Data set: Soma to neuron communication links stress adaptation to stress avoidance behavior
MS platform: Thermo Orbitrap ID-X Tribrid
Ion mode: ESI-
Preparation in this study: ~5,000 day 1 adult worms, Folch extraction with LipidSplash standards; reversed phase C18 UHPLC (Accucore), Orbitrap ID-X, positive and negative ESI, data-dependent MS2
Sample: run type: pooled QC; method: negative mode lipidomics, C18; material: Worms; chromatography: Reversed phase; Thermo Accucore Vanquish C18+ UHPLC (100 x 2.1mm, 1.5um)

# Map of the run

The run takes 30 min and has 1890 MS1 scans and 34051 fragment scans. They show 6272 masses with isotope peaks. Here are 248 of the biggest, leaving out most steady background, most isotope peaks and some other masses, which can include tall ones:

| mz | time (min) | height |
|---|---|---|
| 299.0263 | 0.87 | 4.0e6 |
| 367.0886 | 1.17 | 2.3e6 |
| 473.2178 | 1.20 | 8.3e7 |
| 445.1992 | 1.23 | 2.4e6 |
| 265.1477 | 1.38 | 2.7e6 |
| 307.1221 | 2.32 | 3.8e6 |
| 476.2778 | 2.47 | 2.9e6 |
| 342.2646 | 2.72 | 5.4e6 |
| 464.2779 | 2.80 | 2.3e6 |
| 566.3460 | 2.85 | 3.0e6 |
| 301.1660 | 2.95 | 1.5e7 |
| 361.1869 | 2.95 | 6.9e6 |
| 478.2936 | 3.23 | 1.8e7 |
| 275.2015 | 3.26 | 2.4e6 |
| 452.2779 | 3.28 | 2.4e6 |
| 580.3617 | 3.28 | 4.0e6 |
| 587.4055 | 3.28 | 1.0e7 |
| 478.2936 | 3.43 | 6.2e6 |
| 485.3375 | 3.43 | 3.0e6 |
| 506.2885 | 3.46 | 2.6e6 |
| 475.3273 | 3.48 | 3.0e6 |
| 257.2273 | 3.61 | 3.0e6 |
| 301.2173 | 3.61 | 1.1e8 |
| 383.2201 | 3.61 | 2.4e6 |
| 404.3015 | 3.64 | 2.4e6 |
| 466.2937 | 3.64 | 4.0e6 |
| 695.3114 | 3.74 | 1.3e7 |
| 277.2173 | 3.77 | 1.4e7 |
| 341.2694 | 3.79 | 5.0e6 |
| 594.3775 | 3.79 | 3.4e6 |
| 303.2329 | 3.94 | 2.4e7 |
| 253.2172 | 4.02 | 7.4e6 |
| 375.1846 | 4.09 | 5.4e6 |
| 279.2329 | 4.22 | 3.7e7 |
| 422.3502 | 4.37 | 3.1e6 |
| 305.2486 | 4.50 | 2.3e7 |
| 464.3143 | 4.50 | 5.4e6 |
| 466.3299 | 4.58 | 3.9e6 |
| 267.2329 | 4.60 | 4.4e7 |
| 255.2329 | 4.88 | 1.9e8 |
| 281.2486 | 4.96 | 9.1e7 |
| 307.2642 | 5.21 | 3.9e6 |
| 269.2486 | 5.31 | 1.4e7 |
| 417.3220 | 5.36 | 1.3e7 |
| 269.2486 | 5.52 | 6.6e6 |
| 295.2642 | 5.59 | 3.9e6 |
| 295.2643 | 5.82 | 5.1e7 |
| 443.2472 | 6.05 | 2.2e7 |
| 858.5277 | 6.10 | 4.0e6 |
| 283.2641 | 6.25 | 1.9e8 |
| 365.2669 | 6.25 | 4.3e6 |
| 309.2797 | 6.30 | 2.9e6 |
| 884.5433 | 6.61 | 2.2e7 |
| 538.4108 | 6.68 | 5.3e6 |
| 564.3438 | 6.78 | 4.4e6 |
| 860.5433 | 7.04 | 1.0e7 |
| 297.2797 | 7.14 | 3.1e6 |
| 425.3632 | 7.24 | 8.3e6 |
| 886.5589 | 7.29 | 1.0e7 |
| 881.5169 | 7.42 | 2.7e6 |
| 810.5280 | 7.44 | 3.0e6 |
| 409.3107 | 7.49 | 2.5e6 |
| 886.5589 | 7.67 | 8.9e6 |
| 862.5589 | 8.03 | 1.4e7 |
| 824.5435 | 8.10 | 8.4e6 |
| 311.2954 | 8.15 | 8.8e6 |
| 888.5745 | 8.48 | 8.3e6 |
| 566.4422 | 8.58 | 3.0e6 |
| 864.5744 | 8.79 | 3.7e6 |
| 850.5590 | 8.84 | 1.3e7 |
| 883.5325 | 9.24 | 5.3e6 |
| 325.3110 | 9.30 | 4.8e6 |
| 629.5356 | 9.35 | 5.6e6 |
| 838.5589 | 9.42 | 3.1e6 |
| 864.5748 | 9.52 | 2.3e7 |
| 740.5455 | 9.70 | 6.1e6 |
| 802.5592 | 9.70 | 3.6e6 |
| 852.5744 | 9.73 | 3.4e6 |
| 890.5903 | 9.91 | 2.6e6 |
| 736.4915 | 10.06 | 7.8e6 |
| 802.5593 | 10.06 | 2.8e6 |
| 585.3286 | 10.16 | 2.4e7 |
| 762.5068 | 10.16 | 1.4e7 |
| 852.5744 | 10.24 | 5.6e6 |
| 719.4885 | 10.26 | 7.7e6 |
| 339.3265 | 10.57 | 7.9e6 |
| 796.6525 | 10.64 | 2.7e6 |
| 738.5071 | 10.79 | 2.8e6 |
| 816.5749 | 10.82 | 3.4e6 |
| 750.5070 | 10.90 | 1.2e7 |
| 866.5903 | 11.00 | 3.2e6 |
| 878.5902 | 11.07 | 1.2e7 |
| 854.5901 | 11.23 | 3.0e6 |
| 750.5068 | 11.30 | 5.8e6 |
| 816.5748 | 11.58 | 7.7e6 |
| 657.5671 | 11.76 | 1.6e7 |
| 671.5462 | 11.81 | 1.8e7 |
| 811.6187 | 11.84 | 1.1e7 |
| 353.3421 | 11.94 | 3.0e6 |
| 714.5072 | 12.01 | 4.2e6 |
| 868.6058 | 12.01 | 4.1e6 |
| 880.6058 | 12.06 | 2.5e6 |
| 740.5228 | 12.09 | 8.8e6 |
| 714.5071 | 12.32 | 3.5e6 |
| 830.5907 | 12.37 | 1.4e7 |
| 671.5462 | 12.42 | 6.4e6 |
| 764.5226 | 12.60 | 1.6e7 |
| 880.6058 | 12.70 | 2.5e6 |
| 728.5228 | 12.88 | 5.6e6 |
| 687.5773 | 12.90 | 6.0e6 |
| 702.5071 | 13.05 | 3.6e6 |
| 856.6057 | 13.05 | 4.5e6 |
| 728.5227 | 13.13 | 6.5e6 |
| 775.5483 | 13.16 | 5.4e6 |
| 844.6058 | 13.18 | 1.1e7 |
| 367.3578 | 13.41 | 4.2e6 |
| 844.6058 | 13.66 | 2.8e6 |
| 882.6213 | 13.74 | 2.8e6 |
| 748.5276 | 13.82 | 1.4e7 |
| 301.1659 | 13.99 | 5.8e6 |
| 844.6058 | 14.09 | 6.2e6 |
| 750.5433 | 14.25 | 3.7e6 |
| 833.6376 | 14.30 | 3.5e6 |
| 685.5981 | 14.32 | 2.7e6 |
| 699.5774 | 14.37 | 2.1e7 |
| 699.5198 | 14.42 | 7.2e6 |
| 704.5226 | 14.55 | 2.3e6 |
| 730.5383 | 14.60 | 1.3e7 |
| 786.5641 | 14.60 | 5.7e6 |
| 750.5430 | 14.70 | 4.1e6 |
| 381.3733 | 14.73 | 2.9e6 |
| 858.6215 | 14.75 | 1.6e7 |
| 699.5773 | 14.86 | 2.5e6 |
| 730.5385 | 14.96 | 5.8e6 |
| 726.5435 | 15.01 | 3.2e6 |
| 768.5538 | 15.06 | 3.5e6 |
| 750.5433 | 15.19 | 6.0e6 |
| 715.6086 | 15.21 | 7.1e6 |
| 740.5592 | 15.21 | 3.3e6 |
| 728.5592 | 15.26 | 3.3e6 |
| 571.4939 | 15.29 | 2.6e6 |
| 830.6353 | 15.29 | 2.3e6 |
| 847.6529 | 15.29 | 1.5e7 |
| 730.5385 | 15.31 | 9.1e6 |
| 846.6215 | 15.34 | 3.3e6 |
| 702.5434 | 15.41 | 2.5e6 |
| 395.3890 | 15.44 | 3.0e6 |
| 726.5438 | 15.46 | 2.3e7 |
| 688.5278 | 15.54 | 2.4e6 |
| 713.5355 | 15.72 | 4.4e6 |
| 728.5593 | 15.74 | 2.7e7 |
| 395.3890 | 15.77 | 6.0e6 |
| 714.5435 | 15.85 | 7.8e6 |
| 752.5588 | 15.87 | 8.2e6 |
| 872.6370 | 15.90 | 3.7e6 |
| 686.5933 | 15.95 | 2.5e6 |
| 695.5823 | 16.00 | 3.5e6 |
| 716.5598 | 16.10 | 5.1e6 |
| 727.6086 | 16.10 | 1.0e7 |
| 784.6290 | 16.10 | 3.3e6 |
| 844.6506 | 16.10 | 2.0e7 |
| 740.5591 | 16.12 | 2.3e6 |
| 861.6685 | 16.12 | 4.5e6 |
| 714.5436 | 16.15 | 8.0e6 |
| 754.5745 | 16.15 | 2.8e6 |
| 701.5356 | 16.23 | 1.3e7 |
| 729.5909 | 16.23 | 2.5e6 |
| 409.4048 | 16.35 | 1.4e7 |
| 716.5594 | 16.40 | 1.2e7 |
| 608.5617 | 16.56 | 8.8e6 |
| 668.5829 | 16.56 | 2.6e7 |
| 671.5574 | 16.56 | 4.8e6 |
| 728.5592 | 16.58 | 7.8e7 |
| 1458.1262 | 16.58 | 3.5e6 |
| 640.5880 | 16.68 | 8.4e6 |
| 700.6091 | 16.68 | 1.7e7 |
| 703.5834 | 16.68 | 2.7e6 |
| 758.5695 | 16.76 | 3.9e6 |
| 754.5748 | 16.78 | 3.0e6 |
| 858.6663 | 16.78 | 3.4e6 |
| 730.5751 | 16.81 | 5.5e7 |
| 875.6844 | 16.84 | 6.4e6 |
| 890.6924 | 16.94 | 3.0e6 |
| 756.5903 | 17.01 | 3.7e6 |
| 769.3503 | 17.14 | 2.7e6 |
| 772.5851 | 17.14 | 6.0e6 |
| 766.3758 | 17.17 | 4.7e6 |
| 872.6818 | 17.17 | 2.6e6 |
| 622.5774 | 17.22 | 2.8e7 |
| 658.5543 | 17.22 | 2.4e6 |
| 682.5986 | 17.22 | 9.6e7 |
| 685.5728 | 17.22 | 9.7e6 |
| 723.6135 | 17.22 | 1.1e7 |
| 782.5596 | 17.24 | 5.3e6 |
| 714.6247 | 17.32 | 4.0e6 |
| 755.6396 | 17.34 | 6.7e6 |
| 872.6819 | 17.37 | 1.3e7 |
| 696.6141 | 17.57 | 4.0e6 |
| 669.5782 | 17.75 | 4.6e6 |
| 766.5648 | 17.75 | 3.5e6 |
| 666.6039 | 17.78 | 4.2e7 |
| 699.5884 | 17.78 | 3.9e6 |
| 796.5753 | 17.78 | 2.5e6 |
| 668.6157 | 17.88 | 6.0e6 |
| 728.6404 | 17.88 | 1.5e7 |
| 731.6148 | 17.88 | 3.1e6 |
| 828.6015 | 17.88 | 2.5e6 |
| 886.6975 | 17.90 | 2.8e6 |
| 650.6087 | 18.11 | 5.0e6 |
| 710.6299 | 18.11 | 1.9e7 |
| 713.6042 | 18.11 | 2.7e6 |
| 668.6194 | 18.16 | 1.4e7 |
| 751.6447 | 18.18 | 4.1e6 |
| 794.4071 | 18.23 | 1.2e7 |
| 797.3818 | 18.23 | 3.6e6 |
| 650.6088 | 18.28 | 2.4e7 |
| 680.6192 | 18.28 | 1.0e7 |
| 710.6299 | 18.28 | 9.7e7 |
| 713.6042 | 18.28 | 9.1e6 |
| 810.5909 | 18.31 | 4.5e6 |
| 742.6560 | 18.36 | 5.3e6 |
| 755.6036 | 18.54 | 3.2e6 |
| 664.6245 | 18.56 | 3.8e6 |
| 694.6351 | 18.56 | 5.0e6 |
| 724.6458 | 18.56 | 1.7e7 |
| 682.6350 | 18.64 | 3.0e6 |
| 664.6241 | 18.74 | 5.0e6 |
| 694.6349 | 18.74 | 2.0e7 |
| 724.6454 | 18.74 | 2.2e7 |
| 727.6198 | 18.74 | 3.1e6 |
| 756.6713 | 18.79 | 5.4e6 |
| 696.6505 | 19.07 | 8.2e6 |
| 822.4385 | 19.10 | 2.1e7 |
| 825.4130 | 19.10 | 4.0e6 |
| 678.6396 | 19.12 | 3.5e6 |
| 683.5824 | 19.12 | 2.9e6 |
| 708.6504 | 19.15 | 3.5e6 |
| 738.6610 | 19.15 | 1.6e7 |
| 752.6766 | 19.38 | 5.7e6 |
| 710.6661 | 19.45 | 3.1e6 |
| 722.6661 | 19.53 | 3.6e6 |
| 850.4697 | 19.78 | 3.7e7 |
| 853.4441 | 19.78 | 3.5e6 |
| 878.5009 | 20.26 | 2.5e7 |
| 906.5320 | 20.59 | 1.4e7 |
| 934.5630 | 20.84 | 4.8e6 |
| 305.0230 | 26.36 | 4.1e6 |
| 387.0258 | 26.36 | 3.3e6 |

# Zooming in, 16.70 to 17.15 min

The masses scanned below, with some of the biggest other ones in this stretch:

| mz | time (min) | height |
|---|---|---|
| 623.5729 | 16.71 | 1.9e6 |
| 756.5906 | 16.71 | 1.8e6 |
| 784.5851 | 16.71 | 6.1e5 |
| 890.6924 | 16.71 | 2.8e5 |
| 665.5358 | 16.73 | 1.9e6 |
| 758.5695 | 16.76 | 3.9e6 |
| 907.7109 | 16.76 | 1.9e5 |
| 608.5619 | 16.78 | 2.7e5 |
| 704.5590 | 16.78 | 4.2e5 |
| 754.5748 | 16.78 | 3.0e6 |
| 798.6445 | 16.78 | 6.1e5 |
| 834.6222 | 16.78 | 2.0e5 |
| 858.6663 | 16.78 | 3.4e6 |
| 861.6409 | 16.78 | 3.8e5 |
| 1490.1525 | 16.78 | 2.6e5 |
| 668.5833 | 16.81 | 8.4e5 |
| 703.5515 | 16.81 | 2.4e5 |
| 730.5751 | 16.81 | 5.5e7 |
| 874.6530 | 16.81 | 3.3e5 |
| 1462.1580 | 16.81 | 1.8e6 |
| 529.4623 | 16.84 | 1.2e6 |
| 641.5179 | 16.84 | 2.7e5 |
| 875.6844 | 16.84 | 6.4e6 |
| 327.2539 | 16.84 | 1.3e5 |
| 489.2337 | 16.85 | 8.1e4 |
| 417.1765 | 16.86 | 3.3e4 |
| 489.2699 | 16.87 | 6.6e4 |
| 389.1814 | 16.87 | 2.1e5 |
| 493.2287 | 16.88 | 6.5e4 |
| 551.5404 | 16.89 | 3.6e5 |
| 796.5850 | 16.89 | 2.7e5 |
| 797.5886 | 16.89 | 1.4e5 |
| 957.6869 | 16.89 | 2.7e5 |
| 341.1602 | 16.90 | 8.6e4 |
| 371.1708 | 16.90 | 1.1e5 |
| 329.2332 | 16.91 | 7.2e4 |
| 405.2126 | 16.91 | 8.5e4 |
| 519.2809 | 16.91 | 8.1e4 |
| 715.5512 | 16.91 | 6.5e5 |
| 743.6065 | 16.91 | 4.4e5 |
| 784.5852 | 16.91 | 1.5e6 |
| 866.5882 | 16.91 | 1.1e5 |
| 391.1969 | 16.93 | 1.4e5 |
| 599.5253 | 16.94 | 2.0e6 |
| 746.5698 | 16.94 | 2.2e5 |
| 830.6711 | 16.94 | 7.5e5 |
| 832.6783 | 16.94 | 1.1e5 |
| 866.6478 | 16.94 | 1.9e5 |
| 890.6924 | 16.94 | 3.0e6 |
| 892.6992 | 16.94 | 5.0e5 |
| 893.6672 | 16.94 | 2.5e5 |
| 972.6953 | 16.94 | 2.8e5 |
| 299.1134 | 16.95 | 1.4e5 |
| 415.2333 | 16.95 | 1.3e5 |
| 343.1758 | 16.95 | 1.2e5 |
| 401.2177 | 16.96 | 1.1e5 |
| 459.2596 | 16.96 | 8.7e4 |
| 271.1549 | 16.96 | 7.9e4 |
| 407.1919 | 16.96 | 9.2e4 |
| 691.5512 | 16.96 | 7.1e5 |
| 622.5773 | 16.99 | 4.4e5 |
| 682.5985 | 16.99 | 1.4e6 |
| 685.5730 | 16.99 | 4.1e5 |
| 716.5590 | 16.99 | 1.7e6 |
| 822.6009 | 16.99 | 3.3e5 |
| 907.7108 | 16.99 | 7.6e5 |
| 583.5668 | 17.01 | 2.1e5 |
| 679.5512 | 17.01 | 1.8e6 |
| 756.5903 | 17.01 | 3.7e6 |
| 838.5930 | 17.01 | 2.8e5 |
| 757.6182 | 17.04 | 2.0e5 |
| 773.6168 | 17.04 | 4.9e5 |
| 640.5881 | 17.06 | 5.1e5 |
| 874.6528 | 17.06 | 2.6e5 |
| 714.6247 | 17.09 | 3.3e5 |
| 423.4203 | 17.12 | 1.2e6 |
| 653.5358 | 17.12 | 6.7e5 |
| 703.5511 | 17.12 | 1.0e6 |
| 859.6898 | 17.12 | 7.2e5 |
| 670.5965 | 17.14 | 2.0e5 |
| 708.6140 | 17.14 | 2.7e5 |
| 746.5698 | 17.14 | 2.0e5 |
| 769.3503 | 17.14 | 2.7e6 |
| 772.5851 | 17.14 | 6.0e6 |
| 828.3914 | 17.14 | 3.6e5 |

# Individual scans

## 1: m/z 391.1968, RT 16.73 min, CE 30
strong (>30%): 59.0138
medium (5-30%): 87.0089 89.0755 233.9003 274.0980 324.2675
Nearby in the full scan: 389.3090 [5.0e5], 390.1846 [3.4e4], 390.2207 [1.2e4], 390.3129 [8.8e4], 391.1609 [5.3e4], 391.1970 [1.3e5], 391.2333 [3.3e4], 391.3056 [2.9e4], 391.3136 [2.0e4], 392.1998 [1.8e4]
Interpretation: Ion formula C18H31O9-; adduct and structure open. A better scan would help confirm this. (p = 0.91) The spectrum may be mixed.
Peaks: 59.0138 C2H3O2-; 87.0089 C3H3O3-

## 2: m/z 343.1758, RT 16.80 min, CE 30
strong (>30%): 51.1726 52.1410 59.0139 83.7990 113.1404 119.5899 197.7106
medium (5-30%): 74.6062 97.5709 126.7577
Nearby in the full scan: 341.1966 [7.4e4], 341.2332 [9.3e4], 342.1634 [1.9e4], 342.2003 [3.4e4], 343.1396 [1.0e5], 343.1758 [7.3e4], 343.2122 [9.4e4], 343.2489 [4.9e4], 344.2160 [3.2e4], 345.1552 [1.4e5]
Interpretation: Ion formula probably C17H27O7-. Much of the strong signal is not assigned to this ion. The spectrum may be mixed.

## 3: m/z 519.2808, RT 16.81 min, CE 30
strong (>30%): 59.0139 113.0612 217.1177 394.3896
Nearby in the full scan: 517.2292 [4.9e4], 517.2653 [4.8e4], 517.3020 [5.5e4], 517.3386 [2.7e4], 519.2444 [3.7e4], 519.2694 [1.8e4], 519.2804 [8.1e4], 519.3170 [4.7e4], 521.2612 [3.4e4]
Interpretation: Ion formula probably C25H43O11-. A better scan would help confirm this. (p = 0.88) The spectrum may be mixed.
Peaks: 59.0139 C2H3O2-; 113.0612 C6H9O2-

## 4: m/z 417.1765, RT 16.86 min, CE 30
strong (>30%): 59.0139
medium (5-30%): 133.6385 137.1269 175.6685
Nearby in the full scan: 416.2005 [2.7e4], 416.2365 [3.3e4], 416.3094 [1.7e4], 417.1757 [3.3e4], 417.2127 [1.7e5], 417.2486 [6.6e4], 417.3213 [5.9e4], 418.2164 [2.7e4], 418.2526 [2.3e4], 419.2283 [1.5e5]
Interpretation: Ion formula C19H29O10-; adduct and structure open. A better scan would help confirm this. (p = 0.96) The spectrum may be mixed.
Peaks: 59.0139 C2H3O2-

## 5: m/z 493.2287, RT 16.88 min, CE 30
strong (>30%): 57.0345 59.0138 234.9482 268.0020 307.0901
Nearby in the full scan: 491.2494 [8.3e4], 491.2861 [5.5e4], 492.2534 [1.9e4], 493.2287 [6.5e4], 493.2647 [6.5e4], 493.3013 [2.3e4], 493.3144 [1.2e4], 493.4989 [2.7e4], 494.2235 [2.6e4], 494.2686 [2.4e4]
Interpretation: Ion formula probably C22H37O12-. This ion alone may not settle the call. (p = 0.88) The spectrum may be mixed.
Peaks: 57.0345 C3H5O-; 59.0138 C2H3O2-

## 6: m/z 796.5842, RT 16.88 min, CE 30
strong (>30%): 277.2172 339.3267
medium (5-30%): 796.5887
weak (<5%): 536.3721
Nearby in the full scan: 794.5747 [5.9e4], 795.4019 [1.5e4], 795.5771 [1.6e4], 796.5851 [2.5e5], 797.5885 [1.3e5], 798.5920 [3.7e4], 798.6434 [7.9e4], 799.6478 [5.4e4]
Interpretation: Level 3: PE 18:3_22:0 | C45H84NO8P | [M-H]-.
Peaks: 277.2172 C18H29O2-; 339.3267 C22H43O2-; 536.3721 C27H55NO7P-; 796.5887 C45H83NO8P- precursor

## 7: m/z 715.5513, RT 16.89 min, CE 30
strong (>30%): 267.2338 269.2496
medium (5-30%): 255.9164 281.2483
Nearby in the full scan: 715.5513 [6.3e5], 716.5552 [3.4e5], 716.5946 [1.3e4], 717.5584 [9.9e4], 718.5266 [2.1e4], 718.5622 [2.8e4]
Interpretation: Ion formula probably C44H75O7-.

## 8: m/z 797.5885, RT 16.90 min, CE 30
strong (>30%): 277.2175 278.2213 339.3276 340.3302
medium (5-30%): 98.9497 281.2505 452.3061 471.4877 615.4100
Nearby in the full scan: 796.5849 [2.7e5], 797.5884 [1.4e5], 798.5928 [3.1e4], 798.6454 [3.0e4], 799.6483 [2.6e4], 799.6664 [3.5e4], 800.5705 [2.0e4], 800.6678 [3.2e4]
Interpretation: [M-H]- of PE 40:3, C45H84NO8P. The selected precursor is its M+1 isotope peak. (p = 0.92)

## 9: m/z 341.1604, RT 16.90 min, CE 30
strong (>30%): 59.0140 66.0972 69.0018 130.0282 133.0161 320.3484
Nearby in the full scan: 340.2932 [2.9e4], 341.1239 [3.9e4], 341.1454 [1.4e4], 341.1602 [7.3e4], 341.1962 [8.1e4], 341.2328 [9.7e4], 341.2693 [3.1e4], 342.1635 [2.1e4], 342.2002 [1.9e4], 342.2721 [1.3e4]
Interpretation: Ion formula C17H25O7-; adduct and structure open. A better scan would help confirm this. The spectrum may be mixed.

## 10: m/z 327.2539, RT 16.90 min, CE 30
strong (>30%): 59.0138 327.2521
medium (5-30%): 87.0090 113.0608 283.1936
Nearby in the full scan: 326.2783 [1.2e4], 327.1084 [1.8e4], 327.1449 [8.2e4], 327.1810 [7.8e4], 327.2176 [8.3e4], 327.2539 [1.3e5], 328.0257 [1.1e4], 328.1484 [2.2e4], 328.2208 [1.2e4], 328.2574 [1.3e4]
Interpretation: Ion formula probably C19H35O4-. (p = 0.90) The spectrum may be mixed.
Peaks: 59.0138 C2H3O2-; 87.0090 C3H3O3-; 113.0608 C6H9O2-; 327.2521 C19H35O4- precursor

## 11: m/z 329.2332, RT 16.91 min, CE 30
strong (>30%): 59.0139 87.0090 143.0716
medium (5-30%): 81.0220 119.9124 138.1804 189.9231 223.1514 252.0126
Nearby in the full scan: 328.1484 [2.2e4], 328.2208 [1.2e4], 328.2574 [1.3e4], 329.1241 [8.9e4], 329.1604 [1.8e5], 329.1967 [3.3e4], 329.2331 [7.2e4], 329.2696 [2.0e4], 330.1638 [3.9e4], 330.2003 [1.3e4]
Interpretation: Ion formula probably C18H33O5-. A better scan would help confirm this. (p = 0.89) The spectrum may be mixed.
Peaks: 59.0139 C2H3O2-; 87.0090 C3H3O3-; 143.0716 C7H11O3-

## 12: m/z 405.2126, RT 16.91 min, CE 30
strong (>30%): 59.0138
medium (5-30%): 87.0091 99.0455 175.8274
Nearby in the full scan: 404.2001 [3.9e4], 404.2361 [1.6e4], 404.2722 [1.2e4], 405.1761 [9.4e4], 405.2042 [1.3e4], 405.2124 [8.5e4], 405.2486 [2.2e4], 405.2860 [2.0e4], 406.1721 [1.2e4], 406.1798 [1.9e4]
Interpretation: Ion formula probably C19H33O9-. (p = 0.85) The spectrum may be mixed.
Peaks: 59.0138 C2H3O2-; 87.0091 C3H3O3-; 99.0455 C5H7O2-

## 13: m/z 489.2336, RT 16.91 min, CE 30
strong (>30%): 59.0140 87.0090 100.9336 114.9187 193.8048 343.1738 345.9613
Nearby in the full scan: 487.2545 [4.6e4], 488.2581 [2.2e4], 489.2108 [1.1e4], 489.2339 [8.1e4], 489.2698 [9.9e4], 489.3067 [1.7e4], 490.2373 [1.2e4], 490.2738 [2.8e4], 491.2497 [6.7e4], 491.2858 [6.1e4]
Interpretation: Ion formula probably C23H37O11-. This ion alone may not settle the call. The spectrum may be mixed.

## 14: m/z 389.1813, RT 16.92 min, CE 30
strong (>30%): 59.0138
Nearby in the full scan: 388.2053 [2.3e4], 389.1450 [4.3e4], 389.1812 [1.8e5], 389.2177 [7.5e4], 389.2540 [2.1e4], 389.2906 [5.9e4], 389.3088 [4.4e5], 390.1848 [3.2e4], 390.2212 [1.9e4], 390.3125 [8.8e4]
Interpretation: Ion formula C18H29O9-; adduct and structure open. (p = 0.90) The spectrum may be mixed.
Peaks: 59.0138 C2H3O2-

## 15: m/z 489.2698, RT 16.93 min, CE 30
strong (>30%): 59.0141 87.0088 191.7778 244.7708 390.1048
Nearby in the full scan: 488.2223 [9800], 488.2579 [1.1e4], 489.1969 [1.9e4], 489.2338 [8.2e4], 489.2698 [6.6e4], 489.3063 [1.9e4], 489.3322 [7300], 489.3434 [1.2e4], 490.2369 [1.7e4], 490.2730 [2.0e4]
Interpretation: Ion formula probably C24H41O10-. This ion alone may not settle the call. (p = 0.65) The spectrum may be mixed.
Peaks: 59.0141 C2H3O2-; 87.0088 C3H3O3-

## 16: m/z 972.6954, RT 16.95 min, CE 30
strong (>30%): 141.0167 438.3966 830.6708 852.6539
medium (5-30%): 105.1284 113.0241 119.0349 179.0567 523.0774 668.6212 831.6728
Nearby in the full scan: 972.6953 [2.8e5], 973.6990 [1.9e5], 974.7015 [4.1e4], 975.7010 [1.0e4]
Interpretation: No annotation.

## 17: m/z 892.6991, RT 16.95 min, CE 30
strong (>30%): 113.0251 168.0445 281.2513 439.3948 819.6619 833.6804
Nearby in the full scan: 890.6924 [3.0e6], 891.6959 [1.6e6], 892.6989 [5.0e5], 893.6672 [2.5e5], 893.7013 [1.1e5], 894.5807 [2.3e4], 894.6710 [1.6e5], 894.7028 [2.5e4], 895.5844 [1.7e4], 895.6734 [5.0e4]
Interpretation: Ion formula probably C49H96NO12-. The selected precursor is its M+2 isotope peak.

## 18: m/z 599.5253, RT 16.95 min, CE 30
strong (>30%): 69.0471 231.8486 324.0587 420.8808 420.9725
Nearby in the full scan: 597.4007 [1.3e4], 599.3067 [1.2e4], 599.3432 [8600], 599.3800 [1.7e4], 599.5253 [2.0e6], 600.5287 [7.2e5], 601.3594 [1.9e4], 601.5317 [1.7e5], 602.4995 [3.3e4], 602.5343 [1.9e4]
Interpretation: Reads as inorganic or metal-containing ion. (p = 0.65)

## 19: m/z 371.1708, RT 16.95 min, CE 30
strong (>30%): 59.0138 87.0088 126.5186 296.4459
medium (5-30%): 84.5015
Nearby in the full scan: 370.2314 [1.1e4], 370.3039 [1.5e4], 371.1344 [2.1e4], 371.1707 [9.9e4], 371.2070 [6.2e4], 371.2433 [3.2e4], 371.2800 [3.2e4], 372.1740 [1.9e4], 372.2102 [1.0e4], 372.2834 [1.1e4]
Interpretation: Ion formula C18H27O8-; adduct and structure open. (p = 0.97) The spectrum may be mixed.
Peaks: 59.0138 C2H3O2-; 87.0088 C3H3O3-

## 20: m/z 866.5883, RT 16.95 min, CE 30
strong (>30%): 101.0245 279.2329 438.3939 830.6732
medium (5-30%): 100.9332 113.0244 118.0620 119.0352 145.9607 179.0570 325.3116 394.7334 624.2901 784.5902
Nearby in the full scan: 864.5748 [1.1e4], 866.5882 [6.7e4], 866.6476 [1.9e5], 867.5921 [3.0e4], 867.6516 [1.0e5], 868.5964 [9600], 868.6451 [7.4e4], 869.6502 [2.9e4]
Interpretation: No annotation. The spectrum may be mixed.

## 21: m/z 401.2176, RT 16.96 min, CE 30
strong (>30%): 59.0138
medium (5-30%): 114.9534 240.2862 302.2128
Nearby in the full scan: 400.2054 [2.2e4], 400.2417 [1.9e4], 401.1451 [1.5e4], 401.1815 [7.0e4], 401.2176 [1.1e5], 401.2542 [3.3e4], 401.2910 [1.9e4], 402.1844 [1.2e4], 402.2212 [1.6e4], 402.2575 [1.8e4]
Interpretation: Ion formula probably C20H33O8-. (p = 0.89) The spectrum may be mixed.
Peaks: 59.0138 C2H3O2-

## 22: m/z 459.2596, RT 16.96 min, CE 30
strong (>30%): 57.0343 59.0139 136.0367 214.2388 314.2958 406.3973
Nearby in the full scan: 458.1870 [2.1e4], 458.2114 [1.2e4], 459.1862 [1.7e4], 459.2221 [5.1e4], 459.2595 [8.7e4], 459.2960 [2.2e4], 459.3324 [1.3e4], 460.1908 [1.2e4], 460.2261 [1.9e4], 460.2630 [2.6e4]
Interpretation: Ion formula probably C23H39O9-. A better scan would help confirm this. (p = 0.83) The spectrum may be mixed.
Peaks: 57.0343 C3H5O-; 59.0139 C2H3O2-

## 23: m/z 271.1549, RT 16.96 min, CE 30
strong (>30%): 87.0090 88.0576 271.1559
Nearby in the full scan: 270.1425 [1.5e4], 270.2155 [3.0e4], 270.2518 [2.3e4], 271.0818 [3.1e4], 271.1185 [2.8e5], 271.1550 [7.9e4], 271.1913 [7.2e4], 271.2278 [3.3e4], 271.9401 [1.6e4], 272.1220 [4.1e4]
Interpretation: Ion formula probably C14H23O5-. A better scan would help confirm this. (p = 0.89) The spectrum may be mixed.
Peaks: 87.0090 C3H3O3-; 271.1559 C14H23O5- precursor

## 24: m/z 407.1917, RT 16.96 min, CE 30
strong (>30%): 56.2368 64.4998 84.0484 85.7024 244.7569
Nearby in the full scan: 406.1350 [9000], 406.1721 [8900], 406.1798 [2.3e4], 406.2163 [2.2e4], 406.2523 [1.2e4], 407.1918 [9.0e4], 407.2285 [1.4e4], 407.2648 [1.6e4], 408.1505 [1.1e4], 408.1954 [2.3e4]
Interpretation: Ion formula probably C18H31O10-. A better scan would help confirm this. Much of the strong signal is not assigned to this ion.

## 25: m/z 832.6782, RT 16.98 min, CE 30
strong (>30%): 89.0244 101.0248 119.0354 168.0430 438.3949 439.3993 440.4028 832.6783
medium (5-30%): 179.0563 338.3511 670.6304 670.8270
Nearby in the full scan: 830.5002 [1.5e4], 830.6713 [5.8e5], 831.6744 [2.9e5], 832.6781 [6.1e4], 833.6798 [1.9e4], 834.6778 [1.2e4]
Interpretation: Ion formula probably C47H92NO10-. The selected precursor is its M+2 isotope peak. (p = 0.53)

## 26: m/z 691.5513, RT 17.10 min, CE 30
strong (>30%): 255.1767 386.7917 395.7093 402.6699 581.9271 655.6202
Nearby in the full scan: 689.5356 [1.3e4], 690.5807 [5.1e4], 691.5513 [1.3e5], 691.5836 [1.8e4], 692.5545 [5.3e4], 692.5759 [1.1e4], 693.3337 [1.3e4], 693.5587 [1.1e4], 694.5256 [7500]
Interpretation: Reads as inorganic or metal-containing ion. (p = 0.65)

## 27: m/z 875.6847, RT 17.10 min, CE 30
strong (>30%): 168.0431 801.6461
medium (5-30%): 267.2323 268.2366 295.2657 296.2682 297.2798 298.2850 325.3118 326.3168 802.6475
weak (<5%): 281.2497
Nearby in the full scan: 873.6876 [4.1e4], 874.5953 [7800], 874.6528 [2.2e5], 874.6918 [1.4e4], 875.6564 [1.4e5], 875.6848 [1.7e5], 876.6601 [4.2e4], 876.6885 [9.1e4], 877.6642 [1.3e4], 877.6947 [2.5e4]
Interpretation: Ion formula probably C48H96N2O9P-.

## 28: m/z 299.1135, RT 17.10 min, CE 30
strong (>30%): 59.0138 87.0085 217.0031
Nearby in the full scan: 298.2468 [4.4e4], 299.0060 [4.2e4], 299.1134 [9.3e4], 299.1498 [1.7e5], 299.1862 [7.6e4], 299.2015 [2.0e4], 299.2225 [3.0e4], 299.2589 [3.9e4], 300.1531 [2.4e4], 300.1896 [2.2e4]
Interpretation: Ion formula probably C14H19O7-. A better scan would help confirm this. (p = 0.70) The spectrum may be mixed.
Peaks: 59.0138 C2H3O2-; 87.0085 C3H3O3-

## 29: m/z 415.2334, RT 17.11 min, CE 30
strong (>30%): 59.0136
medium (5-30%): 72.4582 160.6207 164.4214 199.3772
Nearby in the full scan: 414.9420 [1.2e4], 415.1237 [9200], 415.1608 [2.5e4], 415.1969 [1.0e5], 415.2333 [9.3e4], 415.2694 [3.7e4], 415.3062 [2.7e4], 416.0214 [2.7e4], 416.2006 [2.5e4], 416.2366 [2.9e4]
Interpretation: Ion formula C21H35O8-; adduct and structure open. A better scan would help confirm this. (p = 0.96) The spectrum may be mixed.
Peaks: 59.0136 C2H3O2-

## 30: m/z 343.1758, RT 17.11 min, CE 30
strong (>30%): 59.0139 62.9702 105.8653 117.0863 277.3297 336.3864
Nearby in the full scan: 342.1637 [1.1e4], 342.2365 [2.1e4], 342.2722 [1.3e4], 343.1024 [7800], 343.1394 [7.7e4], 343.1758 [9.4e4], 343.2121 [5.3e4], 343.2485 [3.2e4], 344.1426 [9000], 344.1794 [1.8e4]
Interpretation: Ion formula probably C17H27O7-. Much of the strong signal is not assigned to this ion. The spectrum may be mixed.

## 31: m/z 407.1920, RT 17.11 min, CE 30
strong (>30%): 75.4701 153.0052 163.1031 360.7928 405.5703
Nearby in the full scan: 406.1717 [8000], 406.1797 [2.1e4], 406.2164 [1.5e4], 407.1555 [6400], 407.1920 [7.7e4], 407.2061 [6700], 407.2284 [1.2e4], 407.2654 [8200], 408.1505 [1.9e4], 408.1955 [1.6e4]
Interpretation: Ion formula probably C18H31O10-. A better scan would help confirm this. Much of the strong signal is not assigned to this ion.

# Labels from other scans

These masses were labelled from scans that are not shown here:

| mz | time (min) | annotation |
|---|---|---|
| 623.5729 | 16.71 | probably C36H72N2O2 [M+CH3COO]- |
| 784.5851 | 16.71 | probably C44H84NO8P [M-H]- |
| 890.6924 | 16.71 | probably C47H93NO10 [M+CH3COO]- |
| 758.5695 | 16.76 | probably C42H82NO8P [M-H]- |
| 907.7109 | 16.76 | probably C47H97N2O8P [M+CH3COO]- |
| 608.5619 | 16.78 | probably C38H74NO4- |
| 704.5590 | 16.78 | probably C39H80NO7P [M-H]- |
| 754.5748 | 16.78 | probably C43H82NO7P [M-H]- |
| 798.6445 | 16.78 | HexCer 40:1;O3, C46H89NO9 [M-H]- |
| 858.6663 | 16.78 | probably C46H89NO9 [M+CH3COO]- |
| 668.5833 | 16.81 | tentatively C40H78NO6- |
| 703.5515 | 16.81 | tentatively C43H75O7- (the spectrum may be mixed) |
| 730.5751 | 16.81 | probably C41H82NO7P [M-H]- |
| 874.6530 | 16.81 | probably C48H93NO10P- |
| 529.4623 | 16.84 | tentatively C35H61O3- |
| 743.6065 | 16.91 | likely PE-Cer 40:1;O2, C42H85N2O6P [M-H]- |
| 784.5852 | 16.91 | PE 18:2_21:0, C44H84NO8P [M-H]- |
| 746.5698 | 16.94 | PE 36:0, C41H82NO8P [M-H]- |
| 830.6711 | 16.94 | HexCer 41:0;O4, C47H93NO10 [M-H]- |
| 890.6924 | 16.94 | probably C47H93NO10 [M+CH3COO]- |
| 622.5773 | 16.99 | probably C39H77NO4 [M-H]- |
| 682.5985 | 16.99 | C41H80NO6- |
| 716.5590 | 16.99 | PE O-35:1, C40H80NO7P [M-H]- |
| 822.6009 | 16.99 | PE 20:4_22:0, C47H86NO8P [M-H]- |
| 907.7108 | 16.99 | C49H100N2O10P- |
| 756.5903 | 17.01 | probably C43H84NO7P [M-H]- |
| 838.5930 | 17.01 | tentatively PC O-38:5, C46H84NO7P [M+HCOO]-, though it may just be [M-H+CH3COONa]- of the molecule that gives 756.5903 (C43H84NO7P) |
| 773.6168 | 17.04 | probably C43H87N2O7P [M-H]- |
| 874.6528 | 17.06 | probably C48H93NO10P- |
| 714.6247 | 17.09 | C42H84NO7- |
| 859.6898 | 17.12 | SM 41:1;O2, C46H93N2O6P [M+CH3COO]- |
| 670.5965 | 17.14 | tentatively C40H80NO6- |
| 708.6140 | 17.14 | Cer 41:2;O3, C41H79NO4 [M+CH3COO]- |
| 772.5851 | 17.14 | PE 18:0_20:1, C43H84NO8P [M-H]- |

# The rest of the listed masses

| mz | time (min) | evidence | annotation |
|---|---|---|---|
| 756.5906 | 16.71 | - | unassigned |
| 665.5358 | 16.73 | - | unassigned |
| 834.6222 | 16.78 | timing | probably [M+Cl]- of the molecule that gives 798.6445 (HexCer 40:1;O3) |
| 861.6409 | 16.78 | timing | probably [M+NO3]- of the molecule that gives 798.6445 (HexCer 40:1;O3) |
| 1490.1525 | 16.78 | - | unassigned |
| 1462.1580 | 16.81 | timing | probably [2M-H]- of the molecule that gives 730.5751 (C41H82NO7P) |
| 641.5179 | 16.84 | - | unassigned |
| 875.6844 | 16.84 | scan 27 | tentatively C48H96N2O9P- |
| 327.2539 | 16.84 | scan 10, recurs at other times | tentatively C19H35O4- (the spectrum may be mixed) (perhaps background, or a peak's tail) |
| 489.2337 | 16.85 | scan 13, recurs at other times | tentatively C23H37O11- (the spectrum may be mixed) (perhaps background, or a peak's tail) |
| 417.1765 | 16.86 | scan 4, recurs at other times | probably C19H29O10- (the spectrum may be mixed) (perhaps background, or a peak's tail) |
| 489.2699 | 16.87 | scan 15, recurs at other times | tentatively C24H41O10- (the spectrum may be mixed) (perhaps background, or a peak's tail) |
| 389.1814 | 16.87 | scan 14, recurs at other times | C18H29O9- (the spectrum may be mixed) (perhaps background, or a peak's tail) |
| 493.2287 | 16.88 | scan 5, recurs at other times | tentatively C22H37O12- (the spectrum may be mixed) (perhaps background, or a peak's tail) |
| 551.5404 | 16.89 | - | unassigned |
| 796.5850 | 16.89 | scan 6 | PE 18:3_22:0, C45H84NO8P [M-H]- |
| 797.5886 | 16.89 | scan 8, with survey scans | probably an isotope peak of 796.5850 |
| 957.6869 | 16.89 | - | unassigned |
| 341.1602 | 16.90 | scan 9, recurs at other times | probably C17H25O7- (the spectrum may be mixed) (perhaps background, or a peak's tail) |
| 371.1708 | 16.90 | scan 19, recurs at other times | C18H27O8- (the spectrum may be mixed) (perhaps background, or a peak's tail) |
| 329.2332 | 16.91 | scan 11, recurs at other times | tentatively C18H33O5- (the spectrum may be mixed) (perhaps background, or a peak's tail) |
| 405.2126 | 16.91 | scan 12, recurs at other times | tentatively C19H33O9- (the spectrum may be mixed) (perhaps background, or a peak's tail) |
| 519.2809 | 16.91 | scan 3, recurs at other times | tentatively C25H43O11- (the spectrum may be mixed) (perhaps background, or a peak's tail) |
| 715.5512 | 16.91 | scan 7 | tentatively C44H75O7- |
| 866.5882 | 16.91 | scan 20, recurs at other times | unassigned (perhaps background, or a peak's tail) |
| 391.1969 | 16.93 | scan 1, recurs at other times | probably C18H31O9- (the spectrum may be mixed) (perhaps background, or a peak's tail) |
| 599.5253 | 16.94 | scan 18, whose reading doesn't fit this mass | unassigned |
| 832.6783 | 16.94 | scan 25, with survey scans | probably an isotope peak of 830.6711 |
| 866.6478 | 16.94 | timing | probably [M+Cl]- of the molecule that gives 830.6711 (HexCer 41:0;O4) |
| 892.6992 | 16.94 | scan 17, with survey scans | probably an isotope peak of 890.6924 |
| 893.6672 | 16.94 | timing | probably [M+NO3]- of the molecule that gives 830.6711 (HexCer 41:0;O4) |
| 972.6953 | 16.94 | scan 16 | unassigned |
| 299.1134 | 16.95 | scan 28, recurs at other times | tentatively C14H19O7- (the spectrum may be mixed) (perhaps background, or a peak's tail) |
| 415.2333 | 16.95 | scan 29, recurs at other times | probably C21H35O8- (the spectrum may be mixed) (perhaps background, or a peak's tail) |
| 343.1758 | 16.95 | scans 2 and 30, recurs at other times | tentatively C17H27O7- (the spectrum may be mixed) (perhaps background, or a peak's tail) |
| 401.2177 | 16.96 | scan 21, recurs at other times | tentatively C20H33O8- (the spectrum may be mixed) (perhaps background, or a peak's tail) |
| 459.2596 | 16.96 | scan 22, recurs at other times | tentatively C23H39O9- (the spectrum may be mixed) (perhaps background, or a peak's tail) |
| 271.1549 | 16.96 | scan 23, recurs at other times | tentatively C14H23O5- (the spectrum may be mixed) (perhaps background, or a peak's tail) |
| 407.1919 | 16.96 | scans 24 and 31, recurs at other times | tentatively C18H31O10- (the spectrum may be mixed) (perhaps background, or a peak's tail) |
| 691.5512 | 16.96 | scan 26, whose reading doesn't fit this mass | unassigned |
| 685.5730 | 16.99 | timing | probably [M+NO3]- of the molecule that gives 622.5773 (C39H77NO4) |
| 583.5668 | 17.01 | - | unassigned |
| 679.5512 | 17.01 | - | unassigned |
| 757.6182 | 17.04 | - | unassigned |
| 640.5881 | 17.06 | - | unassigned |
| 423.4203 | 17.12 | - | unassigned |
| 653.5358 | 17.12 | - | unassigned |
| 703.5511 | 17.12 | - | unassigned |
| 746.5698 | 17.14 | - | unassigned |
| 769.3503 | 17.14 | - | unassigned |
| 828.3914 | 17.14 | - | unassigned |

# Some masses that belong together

- At 16.78 min, 3 masses probably come from one molecule, HexCer 40:1;O3 (C46H89NO9): 798.6445 [M-H]-, 834.6222 [M+Cl]- and 861.6409 [M+NO3]-.
- At 16.81 min, 2 masses probably come from one molecule, C41H82NO7P: 730.5751 [M-H]- and 1462.1580 [2M-H]-.
- At 16.94 min, 3 masses probably come from one molecule, HexCer 41:0;O4 (C47H93NO10): 830.6711 [M-H]-, 866.6478 [M+Cl]- and 893.6672 [M+NO3]-.
- At 16.99 min, 2 masses probably come from one molecule, C39H77NO4: 622.5773 [M-H]- and 685.5730 [M+NO3]-.